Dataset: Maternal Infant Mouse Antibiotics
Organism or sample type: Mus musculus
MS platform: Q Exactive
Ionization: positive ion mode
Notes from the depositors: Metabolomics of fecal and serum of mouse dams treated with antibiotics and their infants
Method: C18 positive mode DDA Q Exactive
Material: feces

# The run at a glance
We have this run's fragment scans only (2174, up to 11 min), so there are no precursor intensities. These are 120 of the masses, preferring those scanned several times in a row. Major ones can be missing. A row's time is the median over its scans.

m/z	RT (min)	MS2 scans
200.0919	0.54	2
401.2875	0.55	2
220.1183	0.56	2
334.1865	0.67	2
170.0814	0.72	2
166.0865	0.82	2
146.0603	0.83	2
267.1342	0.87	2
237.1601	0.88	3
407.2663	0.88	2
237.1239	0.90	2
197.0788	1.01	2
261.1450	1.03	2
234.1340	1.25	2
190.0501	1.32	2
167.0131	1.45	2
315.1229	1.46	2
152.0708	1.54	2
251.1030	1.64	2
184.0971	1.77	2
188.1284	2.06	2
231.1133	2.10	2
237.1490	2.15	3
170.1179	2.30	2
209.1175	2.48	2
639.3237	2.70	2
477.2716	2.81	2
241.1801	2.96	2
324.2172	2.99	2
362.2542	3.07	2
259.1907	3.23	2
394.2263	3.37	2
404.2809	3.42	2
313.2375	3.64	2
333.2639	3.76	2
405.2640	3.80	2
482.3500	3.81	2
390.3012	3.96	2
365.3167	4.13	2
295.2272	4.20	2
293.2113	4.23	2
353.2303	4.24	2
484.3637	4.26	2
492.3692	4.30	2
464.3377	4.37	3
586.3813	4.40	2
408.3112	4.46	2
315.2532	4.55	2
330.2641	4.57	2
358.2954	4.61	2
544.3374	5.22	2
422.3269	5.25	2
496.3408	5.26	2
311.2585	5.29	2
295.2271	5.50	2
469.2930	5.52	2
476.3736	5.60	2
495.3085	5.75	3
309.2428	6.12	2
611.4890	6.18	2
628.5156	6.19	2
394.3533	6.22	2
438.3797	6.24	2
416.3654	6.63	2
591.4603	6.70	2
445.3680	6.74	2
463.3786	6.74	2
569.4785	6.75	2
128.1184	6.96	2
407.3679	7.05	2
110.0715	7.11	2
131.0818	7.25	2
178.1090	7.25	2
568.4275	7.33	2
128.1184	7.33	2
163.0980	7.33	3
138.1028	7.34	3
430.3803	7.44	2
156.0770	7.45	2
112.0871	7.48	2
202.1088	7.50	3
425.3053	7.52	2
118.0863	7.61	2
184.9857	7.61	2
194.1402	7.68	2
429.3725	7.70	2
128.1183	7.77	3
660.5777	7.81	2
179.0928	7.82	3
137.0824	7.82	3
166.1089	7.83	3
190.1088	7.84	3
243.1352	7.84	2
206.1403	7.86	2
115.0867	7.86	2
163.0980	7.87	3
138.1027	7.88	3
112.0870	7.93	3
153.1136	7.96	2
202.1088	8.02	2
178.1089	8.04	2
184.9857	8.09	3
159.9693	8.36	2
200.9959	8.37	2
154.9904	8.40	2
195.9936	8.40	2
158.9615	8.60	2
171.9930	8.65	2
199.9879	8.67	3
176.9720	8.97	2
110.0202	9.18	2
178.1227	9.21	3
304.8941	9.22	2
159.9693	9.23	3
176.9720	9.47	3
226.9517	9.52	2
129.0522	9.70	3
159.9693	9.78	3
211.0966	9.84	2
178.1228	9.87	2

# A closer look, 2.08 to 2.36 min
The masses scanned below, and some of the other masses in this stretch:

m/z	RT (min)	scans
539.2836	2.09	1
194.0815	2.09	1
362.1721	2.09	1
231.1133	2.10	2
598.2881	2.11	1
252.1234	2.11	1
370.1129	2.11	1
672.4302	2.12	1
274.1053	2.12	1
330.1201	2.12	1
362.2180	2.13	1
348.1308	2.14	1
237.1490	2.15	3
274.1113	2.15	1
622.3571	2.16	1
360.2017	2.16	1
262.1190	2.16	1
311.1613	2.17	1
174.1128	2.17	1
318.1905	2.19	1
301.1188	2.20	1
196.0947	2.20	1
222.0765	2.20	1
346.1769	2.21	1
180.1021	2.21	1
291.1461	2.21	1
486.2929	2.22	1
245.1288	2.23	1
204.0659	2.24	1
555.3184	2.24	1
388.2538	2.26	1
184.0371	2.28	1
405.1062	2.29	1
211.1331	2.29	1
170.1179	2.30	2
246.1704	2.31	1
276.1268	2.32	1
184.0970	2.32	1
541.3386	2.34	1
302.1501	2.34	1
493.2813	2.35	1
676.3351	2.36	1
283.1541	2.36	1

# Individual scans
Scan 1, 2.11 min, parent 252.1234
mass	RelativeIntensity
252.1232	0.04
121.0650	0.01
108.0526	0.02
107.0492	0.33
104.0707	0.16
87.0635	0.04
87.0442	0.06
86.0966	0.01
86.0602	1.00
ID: C13H18NO4+; most likely C13H17NO4 as [M+H]+. No structure assigned. Estimated probability 0.98. Class: Carboxylic acids and derivatives.
Peak assignments:
  m/z 252.1232 C13H18NO4+ (precursor)
  m/z 107.0492 C7H7O+
  m/z 104.0707 C4H10NO2+
  m/z 87.0442 C4H7O2+
  m/z 86.0602 C4H8NO+
Possible structures for C13H17NO4 [M+H]+ (probability):
  O=C(O)CCCNC(=O)CCc1ccc(O)cc1 (in silico): 0.21
  none of these: 0.79

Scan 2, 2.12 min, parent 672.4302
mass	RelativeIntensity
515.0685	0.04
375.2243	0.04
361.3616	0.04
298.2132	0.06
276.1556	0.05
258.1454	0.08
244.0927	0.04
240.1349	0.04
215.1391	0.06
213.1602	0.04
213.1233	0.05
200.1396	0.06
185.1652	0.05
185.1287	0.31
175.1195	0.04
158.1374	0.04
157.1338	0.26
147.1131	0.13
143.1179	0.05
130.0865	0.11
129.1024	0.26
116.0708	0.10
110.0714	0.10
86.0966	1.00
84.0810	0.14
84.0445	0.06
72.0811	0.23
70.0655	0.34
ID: C31H58N7O9+; most likely C31H57N7O9 as [M+H]+. No structure assigned. Estimated probability 0.96. Class: Carboxylic acids and derivatives.
Peak assignments:
  m/z 375.2243 C16H31N4O6+
  m/z 298.2132 C15H28N3O3+
  m/z 276.1556 C11H22N3O5+
  m/z 258.1454 C11H20N3O4+
  m/z 240.1349 C11H18N3O3+
  m/z 215.1391 C10H19N2O3+
  m/z 213.1233 C10H17N2O3+
  m/z 200.1396 C9H18N3O2+
  m/z 185.1652 C10H21N2O+
  m/z 185.1287 C9H17N2O2+
  m/z 175.1195 C6H15N4O2+
  m/z 157.1338 C8H17N2O+
  m/z 147.1131 C6H15N2O2+
  m/z 143.1179 C7H15N2O+
  m/z 130.0865 C6H12NO2+
  m/z 129.1024 C6H13N2O+
  m/z 116.0708 C5H10NO2+
  m/z 110.0714 C5H8N3+
  m/z 86.0966 C5H12N+
  m/z 84.0810 C5H10N+
  m/z 84.0445 C4H6NO+
  m/z 72.0811 C4H10N+
  m/z 70.0655 C4H8N+

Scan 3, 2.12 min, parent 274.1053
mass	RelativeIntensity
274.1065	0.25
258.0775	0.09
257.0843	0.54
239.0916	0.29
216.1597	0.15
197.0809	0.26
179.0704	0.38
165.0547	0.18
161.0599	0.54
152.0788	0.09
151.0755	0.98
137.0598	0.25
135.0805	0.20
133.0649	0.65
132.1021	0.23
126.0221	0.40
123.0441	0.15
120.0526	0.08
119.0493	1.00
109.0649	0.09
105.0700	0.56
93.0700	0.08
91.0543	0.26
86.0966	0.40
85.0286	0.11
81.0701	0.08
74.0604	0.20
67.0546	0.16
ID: Comes out with scan 1, and the two masses fit one molecule, C13H17NO4, as [M+H]+ there and [M+Na]+ here. The ion is then C13H17NNaO4+.
Peak assignments:
  m/z 274.1065 C13H17NNaO4+ (precursor)
  m/z 197.0809 C10H13O4+
  m/z 179.0704 C10H11O3+
  m/z 165.0547 C9H9O3+
  m/z 161.0599 C10H9O2+
  m/z 151.0755 C9H11O2+
  m/z 137.0598 C8H9O2+
  m/z 135.0805 C9H11O+
  m/z 133.0649 C9H9O+
  m/z 132.1021 C6H14NO2+
  m/z 123.0441 C7H7O2+
  m/z 119.0493 C8H7O+
  m/z 109.0649 C7H9O+
  m/z 105.0700 C8H9+
  m/z 93.0700 C7H9+
  m/z 91.0543 C7H7+
  m/z 86.0966 C5H12N+
  m/z 85.0286 C4H5O2+
  m/z 81.0701 C6H9+
  m/z 74.0604 C3H8NO+
  m/z 67.0546 C5H7+

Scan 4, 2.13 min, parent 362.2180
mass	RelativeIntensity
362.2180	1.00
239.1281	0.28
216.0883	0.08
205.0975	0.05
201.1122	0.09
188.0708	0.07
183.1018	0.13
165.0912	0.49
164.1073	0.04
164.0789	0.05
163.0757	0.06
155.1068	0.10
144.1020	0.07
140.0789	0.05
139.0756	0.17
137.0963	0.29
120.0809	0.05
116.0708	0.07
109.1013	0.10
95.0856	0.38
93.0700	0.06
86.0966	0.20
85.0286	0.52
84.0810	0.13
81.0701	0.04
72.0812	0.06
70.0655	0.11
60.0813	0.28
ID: [M+H]+ of CAR 10:1;O3, C17H31NO7. Estimated probability 0.94.
Peak assignments:
  m/z 362.2180 C17H32NO7+ (precursor)
  m/z 201.1122 C10H17O4+
  m/z 188.0708 C11H10NO2+
  m/z 183.1018 C10H15O3+
  m/z 165.0912 C10H13O2+
  m/z 164.1073 C10H14NO+
  m/z 163.0757 C10H11O2+
  m/z 155.1068 C9H15O2+
  m/z 144.1020 C7H14NO2+
  m/z 139.0756 C8H11O2+
  m/z 137.0963 C9H13O+
  m/z 120.0809 C8H10N+
  m/z 116.0708 C5H10NO2+
  m/z 109.1013 C8H13+
  m/z 95.0856 C7H11+
  m/z 93.0700 C7H9+
  m/z 86.0966 C5H12N+
  m/z 85.0286 C4H5O2+
  m/z 84.0810 C5H10N+
  m/z 81.0701 C6H9+
  m/z 72.0812 C4H10N+
  m/z 70.0655 C4H8N+
  m/z 60.0813 C3H10N+

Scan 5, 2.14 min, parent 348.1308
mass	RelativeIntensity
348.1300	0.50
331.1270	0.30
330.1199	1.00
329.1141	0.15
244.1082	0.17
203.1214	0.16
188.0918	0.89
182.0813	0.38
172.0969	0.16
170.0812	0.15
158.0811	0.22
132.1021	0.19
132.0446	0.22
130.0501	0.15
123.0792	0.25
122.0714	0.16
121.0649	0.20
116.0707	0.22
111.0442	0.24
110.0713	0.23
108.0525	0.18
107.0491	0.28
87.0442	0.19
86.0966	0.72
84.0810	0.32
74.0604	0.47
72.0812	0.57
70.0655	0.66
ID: Ion formula probably C15H18N5O5+. Another ion of the same compound would help confirm this. Estimated probability 0.69.
Peak assignments:
  m/z 348.1300 C15H18N5O5+ (precursor)
  m/z 331.1270 C15H17N5O4+•
  m/z 330.1199 C15H16N5O4+
  m/z 244.1082 C13H14N3O2+
  m/z 188.0918 C8H14NO4+
  m/z 182.0813 C9H12NO3+
  m/z 172.0969 C8H14NO3+
  m/z 170.0812 C8H12NO3+
  m/z 158.0811 C7H12NO3+
  m/z 132.0446 C8H6NO+
  m/z 130.0501 C5H8NO3+
  m/z 123.0792 C6H9N3+•
  m/z 122.0714 C6H8N3+
  m/z 121.0649 C8H9O+
  m/z 116.0707 C5H10NO2+
  m/z 111.0442 C6H7O2+
  m/z 110.0713 C5H8N3+
  m/z 107.0491 C7H7O+
  m/z 87.0442 C4H7O2+
  m/z 86.0966 C5H12N+
  m/z 84.0810 C5H10N+
  m/z 74.0604 C3H8NO+
  m/z 72.0812 C4H10N+
  m/z 70.0655 C4H8N+

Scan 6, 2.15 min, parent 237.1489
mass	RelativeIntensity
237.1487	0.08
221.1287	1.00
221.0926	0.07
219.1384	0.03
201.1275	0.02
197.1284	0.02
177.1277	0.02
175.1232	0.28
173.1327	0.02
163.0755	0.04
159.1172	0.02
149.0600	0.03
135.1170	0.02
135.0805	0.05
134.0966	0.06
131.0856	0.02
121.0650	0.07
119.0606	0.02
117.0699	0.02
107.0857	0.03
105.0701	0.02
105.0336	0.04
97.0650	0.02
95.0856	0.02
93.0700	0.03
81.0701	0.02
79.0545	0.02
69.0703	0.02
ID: C14H21O3+; most likely C14H20O3 as [M+H]+. No structure assigned. Much of the strong signal is not assigned to this ion.

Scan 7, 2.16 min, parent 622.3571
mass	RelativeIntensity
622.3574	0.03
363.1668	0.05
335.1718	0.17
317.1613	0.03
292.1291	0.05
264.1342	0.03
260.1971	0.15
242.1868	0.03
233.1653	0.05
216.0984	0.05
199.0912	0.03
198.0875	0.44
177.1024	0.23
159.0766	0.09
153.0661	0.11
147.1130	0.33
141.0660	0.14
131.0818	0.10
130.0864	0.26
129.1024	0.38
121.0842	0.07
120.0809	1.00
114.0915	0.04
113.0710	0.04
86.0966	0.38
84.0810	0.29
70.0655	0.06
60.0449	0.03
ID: C29H48N7O8+; most likely C29H47N7O8 as [M+H]+. No structure assigned. Estimated probability 0.97. Class: Polypeptides.
Peak assignments:
  m/z 622.3574 C29H48N7O8+ (precursor)
  m/z 363.1668 C17H23N4O5+
  m/z 335.1718 C16H23N4O4+
  m/z 292.1291 C14H18N3O4+
  m/z 260.1971 C12H26N3O3+
  m/z 233.1653 C14H21N2O+
  m/z 216.0984 C8H14N3O4+
  m/z 198.0875 C8H12N3O3+
  m/z 177.1024 C10H13N2O+
  m/z 159.0766 C6H11N2O3+
  m/z 153.0661 C7H9N2O2+
  m/z 147.1130 C6H15N2O2+
  m/z 141.0660 C6H9N2O2+
  m/z 131.0818 C5H11N2O2+
  m/z 130.0864 C6H12NO2+
  m/z 129.1024 C6H13N2O+
  m/z 120.0809 C8H10N+
  m/z 113.0710 C5H9N2O+
  m/z 86.0966 C5H12N+
  m/z 84.0810 C5H10N+
  m/z 70.0655 C4H8N+
Possible structures for C29H47N7O8 [M+H]+ (probability):
  CC(C)CC(NC(=O)C(Cc1ccccc1)NC(=O)CNC(=O)C(CO)NC(=O)C(C)N)C(=O)NC(CCCCN)C(=O)O (in silico): 0.11
  none of these: 0.89

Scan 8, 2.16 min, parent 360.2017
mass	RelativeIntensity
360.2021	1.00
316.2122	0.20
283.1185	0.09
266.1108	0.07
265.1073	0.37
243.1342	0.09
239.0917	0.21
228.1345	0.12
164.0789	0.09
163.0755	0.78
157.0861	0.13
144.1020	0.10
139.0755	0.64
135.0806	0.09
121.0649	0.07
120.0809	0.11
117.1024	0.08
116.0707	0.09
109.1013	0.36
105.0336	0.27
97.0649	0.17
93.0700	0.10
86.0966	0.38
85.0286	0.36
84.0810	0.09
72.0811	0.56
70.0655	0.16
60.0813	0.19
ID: Tentatively the lipid CAR 10:2;O3 (C17H29NO7, [M+H]+). Estimated probability 0.52.
Peak assignments:
  m/z 360.2021 C17H30NO7+ (precursor)
  m/z 316.2122 C16H30NO5+
  m/z 283.1185 C14H19O6+
  m/z 265.1073 C14H17O5+
  m/z 163.0755 C10H11O2+
  m/z 157.0861 C8H13O3+
  m/z 144.1020 C7H14NO2+
  m/z 139.0755 C8H11O2+
  m/z 135.0806 C9H11O+
  m/z 121.0649 C8H9O+
  m/z 120.0809 C8H10N+
  m/z 116.0707 C5H10NO2+
  m/z 109.1013 C8H13+
  m/z 105.0336 C7H5O+
  m/z 97.0649 C6H9O+
  m/z 93.0700 C7H9+
  m/z 86.0966 C5H12N+
  m/z 85.0286 C4H5O2+
  m/z 84.0810 C5H10N+
  m/z 72.0811 C4H10N+
  m/z 70.0655 C4H8N+
  m/z 60.0813 C3H10N+

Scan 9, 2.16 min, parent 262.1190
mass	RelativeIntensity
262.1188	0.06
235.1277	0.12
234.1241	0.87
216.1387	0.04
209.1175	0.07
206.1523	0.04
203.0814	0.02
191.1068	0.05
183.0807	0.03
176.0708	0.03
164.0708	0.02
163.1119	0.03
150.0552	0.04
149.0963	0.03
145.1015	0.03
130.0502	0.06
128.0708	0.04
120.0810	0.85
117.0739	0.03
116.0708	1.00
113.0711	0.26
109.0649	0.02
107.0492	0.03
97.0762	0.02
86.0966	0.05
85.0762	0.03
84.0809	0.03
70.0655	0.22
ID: Ion formula probably C13H16N3O3+. Estimated probability 0.66.
Peak assignments:
  m/z 262.1188 C13H16N3O3+ (precursor)
  m/z 234.1241 C12H16N3O2+
  m/z 191.1068 C12H15O2+
  m/z 150.0552 C8H8NO2+
  m/z 130.0502 C5H8NO3+
  m/z 120.0810 C8H10N+
  m/z 116.0708 C5H10NO2+
  m/z 113.0711 C5H9N2O+
  m/z 86.0966 C5H12N+
  m/z 70.0655 C4H8N+

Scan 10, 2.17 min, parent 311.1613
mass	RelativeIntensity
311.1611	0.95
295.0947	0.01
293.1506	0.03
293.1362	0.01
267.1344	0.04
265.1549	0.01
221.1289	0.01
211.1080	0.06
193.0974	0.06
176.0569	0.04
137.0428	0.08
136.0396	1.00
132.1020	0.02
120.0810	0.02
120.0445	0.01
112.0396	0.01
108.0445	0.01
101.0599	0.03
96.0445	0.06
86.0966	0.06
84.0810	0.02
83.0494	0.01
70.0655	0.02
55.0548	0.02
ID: Tentative formulas, best first: C15H23N2O5+, score 0.71. Top candidate: [M+H]+ of C15H22N2O5. Under C15H23N2O5+: assigned ions: 211.1080 C10H15N2O3+, 193.0974 C10H13N2O2+, 136.0396 C7H6NO2+, 96.0445 C5H6NO+, 86.0966 C5H12N+. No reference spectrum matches.

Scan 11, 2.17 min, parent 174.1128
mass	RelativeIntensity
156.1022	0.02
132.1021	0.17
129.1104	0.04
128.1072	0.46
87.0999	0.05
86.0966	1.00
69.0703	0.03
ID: Putatively N-acetyl-l-leucine (C8H15NO3, [M+H]+): CC(C)CC(NC(C)=O)C(=O)O The spectrum does not separate it from N-Acetyl-D-allo-isoleucine (CCC(C)C(NC(C)=O)C(=O)O). Belongs to Organic acids and derivatives / Carboxylic acids and derivatives.
Peak assignments:
  m/z 156.1022 C8H14NO2+
  m/z 132.1021 C6H14NO2+
  m/z 128.1072 C7H14NO+
  m/z 86.0966 C5H12N+

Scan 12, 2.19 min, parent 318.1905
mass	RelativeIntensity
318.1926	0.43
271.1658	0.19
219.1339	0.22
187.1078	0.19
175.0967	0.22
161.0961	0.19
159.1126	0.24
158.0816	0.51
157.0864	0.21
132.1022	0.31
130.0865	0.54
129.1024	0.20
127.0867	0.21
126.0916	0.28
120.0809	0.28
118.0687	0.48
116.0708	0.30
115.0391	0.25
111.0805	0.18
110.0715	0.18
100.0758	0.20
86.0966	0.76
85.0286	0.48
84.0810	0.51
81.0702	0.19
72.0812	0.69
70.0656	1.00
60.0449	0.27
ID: [M+H]+ of CAR 8:1;O2, C15H27NO6 (rule-based lipid annotation).
Peak assignments:
  m/z 318.1926 C15H28NO6+ (precursor)
  m/z 175.0967 C8H15O4+
  m/z 161.0961 C11H13O+
  m/z 158.0816 C7H12NO3+
  m/z 157.0864 C8H13O3+
  m/z 132.1022 C6H14NO2+
  m/z 130.0865 C6H12NO2+
  m/z 126.0916 C7H12NO+
  m/z 120.0809 C8H10N+
  m/z 116.0708 C5H10NO2+
  m/z 115.0391 C5H7O3+
  m/z 111.0805 C7H11O+
  m/z 100.0758 C5H10NO+
  m/z 86.0966 C5H12N+
  m/z 85.0286 C4H5O2+
  m/z 84.0810 C5H10N+
  m/z 81.0702 C6H9+
  m/z 72.0812 C4H10N+
  m/z 70.0656 C4H8N+
  m/z 60.0449 C2H6NO+

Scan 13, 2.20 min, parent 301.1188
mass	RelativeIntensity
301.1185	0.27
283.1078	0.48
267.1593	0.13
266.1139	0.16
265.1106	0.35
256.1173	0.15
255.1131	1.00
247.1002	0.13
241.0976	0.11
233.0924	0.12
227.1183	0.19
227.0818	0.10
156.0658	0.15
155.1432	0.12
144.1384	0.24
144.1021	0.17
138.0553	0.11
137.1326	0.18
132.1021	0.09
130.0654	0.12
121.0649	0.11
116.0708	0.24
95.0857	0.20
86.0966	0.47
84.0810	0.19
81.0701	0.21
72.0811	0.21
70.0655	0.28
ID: Ion formula probably C16H17N2O4+. Estimated probability 0.87.
Peak assignments:
  m/z 301.1185 C16H17N2O4+ (precursor)
  m/z 283.1078 C16H15N2O3+
  m/z 255.1131 C15H15N2O2+
  m/z 241.0976 C14H13N2O2+
  m/z 233.0924 C12H13N2O3+
  m/z 227.1183 C14H15N2O+
  m/z 227.0818 C13H11N2O2+
  m/z 156.0658 C7H10NO3+
  m/z 138.0553 C7H8NO2+
  m/z 130.0654 C9H8N+
  m/z 121.0649 C8H9O+
  m/z 116.0708 C5H10NO2+
  m/z 95.0857 C7H11+
  m/z 84.0810 C5H10N+
  m/z 81.0701 C6H9+
  m/z 72.0811 C4H10N+
  m/z 70.0655 C4H8N+

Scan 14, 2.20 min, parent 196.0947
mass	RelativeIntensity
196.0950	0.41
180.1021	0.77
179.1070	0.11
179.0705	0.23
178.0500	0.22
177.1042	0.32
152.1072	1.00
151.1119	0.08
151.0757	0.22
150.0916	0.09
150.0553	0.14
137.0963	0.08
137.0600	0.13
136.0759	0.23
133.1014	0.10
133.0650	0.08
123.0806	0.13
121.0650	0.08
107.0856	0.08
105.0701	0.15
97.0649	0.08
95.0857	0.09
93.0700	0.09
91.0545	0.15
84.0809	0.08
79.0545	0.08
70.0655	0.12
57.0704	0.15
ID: Appears at about the same time as scan 11, and the two masses fit one molecule, C8H15NO3, as [M+H]+ there and [M+Na]+ here. The ion is then C8H15NNaO3+.

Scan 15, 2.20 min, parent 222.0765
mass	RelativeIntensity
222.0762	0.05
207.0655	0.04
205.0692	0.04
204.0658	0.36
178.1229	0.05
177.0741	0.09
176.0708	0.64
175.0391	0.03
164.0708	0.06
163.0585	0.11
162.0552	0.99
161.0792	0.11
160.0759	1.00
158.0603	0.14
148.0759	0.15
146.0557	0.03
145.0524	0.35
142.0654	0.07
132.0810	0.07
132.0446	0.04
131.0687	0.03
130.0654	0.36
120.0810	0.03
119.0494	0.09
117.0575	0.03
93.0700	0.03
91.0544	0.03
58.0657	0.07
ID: C11H12NO4+; most likely C11H11NO4 as [M+H]+. No structure assigned. Estimated probability 0.93.
Peak assignments:
  m/z 222.0762 C11H12NO4+ (precursor)
  m/z 204.0658 C11H10NO3+
  m/z 176.0708 C10H10NO2+
  m/z 164.0708 C9H10NO2+
  m/z 162.0552 C9H8NO2+
  m/z 160.0759 C10H10NO+
  m/z 158.0603 C10H8NO+
  m/z 148.0759 C9H10NO+
  m/z 145.0524 C9H7NO+•
  m/z 142.0654 C10H8N+
  m/z 132.0810 C9H10N+
  m/z 132.0446 C8H6NO+
  m/z 130.0654 C9H8N+
  m/z 119.0494 C8H7O+
  m/z 58.0657 C3H8N+

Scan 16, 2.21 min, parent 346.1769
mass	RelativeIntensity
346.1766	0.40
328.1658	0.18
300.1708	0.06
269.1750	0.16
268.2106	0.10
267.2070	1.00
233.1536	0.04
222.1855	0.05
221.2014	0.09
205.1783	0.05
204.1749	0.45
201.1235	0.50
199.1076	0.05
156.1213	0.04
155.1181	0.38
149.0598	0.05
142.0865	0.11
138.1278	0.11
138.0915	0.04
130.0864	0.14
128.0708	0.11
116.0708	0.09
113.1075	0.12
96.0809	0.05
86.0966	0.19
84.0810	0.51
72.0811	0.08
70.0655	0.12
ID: Precursor loses H2O to 328.1658. Fragments with one fitting formula: 155.1181 C8H15N2O+, 142.0865 C7H12NO2+, 138.1278 C9H16N+, 130.0864 C6H12NO2+, 128.0708 C6H10NO2+, 116.0708 C5H10NO2+, 113.1075 C6H13N2+, 96.0809 C6H10N+, 86.0966 C5H12N+, 84.0810 C5H10N+, 72.0811 C4H10N+, 70.0655 C4H8N+. Possible markers: 86.0966 (leucine or isoleucine immonium), 84.0810 (lysine or pipecolate immonium). No formula scored well. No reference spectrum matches.

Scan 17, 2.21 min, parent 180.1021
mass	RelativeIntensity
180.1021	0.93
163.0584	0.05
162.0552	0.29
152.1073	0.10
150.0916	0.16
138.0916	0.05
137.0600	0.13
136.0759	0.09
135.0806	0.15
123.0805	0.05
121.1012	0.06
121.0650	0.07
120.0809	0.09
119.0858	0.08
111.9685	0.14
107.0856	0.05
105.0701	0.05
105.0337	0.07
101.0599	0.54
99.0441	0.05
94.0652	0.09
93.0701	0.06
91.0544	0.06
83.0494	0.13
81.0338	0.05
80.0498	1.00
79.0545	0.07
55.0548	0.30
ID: Ion formula C10H14NO2+; adduct and structure open. Estimated probability 0.99.
Peak assignments:
  m/z 180.1021 C10H14NO2+ (precursor)
  m/z 152.1073 C9H14NO+
  m/z 150.0916 C9H12NO+
  m/z 138.0916 C8H12NO+
  m/z 137.0600 C8H9O2+
  m/z 136.0759 C8H10NO+
  m/z 135.0806 C9H11O+
  m/z 123.0805 C8H11O+
  m/z 121.0650 C8H9O+
  m/z 120.0809 C8H10N+
  m/z 119.0858 C9H11+
  m/z 107.0856 C8H11+
  m/z 105.0701 C8H9+
  m/z 105.0337 C7H5O+
  m/z 101.0599 C5H9O2+
  m/z 99.0441 C5H7O2+
  m/z 94.0652 C6H8N+
  m/z 93.0701 C7H9+
  m/z 91.0544 C7H7+
  m/z 83.0494 C5H7O+
  m/z 81.0338 C5H5O+
  m/z 80.0498 C5H6N+
  m/z 79.0545 C6H7+
  m/z 55.0548 C4H7+
Possible structures for C10H14NO2 [M]+ (probability):
  carboxybutylpyridinium, O=C(O)CCCC[n+]1ccccc1: 0.16
  none of these: 0.84

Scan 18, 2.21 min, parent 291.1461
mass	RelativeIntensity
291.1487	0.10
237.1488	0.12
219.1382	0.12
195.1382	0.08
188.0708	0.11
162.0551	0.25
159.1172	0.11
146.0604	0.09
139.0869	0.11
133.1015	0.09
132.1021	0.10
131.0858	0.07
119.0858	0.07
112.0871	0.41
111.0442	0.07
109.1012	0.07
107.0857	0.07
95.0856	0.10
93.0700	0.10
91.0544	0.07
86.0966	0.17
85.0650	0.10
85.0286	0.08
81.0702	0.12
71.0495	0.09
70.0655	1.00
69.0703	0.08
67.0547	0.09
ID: Fragments with one fitting formula: 159.1172 C12H15+, 139.0869 C7H11N2O+, 132.1021 C6H14NO2+, 131.0858 C10H11+, 119.0858 C9H11+, 112.0871 C5H10N3+, 111.0442 C6H7O2+, 109.1012 C8H13+, 107.0857 C8H11+, 95.0856 C7H11+, 93.0700 C7H9+, 91.0544 C7H7+, 86.0966 C5H12N+, 85.0650 C5H9O+, 85.0286 C4H5O2+, 81.0702 C6H9+, 71.0495 C4H7O+, 70.0655 C4H8N+, 69.0703 C5H9+, 67.0547 C5H7+. Possible markers: 86.0966 (leucine or isoleucine immonium), 70.0655 (proline immonium). Tentative formulas, best first: C14H19N4O3+, score 0.19. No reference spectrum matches.

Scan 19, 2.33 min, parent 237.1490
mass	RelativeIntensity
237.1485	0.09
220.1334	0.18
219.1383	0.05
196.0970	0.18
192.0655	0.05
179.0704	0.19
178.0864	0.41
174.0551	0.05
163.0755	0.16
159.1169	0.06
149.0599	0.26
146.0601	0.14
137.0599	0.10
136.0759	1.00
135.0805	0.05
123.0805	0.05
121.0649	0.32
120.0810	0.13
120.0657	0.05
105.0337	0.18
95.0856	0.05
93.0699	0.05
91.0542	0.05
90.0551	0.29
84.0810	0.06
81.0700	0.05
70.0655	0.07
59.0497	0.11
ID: Fragments with one fitting formula: 159.1169 C12H15+, 137.0599 C8H9O2+, 121.0649 C8H9O+, 91.0542 C7H7+, 84.0810 C5H10N+, 81.0700 C6H9+, 70.0655 C4H8N+, 59.0497 C3H7O+. No formula scored well. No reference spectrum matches.

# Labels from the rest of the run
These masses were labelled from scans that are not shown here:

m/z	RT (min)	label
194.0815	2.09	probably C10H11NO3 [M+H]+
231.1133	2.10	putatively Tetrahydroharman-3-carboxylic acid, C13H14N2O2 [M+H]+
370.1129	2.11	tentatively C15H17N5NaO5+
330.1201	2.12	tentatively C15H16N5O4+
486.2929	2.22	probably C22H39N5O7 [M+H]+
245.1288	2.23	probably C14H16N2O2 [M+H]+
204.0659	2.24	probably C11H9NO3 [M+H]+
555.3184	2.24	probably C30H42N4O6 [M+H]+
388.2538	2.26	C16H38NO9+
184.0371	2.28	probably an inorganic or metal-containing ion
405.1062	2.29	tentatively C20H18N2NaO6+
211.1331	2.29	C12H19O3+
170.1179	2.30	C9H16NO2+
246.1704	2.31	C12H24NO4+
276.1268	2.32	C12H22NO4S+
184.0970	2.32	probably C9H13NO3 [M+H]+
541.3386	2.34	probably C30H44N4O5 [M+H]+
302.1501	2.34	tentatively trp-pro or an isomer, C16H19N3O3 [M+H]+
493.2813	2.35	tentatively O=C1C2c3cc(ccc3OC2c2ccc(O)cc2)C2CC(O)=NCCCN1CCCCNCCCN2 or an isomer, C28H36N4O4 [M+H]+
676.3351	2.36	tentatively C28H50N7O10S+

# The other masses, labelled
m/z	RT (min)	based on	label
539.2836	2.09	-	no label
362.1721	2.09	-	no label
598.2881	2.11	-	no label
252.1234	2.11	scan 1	probably C13H17NO4 [M+H]+
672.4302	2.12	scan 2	probably C31H57N7O9 [M+H]+
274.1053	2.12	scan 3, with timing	probably [M+Na]+ of the molecule that gives 252.1234 (C13H17NO4)
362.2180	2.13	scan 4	CAR 10:1;O3, C17H31NO7 [M+H]+
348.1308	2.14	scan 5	tentatively C15H18N5O5+
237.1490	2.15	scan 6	probably C14H20O3 [M+H]+ (the spectrum may be mixed)
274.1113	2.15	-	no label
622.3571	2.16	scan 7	probably C29H47N7O8 [M+H]+
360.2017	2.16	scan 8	tentatively CAR 10:2;O3, C17H29NO7 [M+H]+
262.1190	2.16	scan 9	tentatively C13H16N3O3+
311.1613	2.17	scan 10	no label
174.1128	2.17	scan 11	putatively N-acetyl-l-leucine or an isomer, C8H15NO3 [M+H]+
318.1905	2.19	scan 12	CAR 8:1;O2, C15H27NO6 [M+H]+
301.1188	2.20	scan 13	tentatively C16H17N2O4+
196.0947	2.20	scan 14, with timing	probably [M+Na]+ of the molecule that gives 174.1128 (putatively N-acetyl-l-leucine or an isomer)
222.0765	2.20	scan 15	probably C11H11NO4 [M+H]+
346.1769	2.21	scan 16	no label
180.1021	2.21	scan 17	C10H14NO2+
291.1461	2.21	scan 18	no label
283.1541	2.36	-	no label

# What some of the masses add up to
- At 2.11 min, 2 masses probably come from one molecule, C13H17NO4: 252.1234 [M+H]+ and 274.1053 [M+Na]+.
- At 2.17 min, 2 masses probably come from one molecule, putatively N-acetyl-l-leucine or an isomer (C8H15NO3): 174.1128 [M+H]+ and 196.0947 [M+Na]+.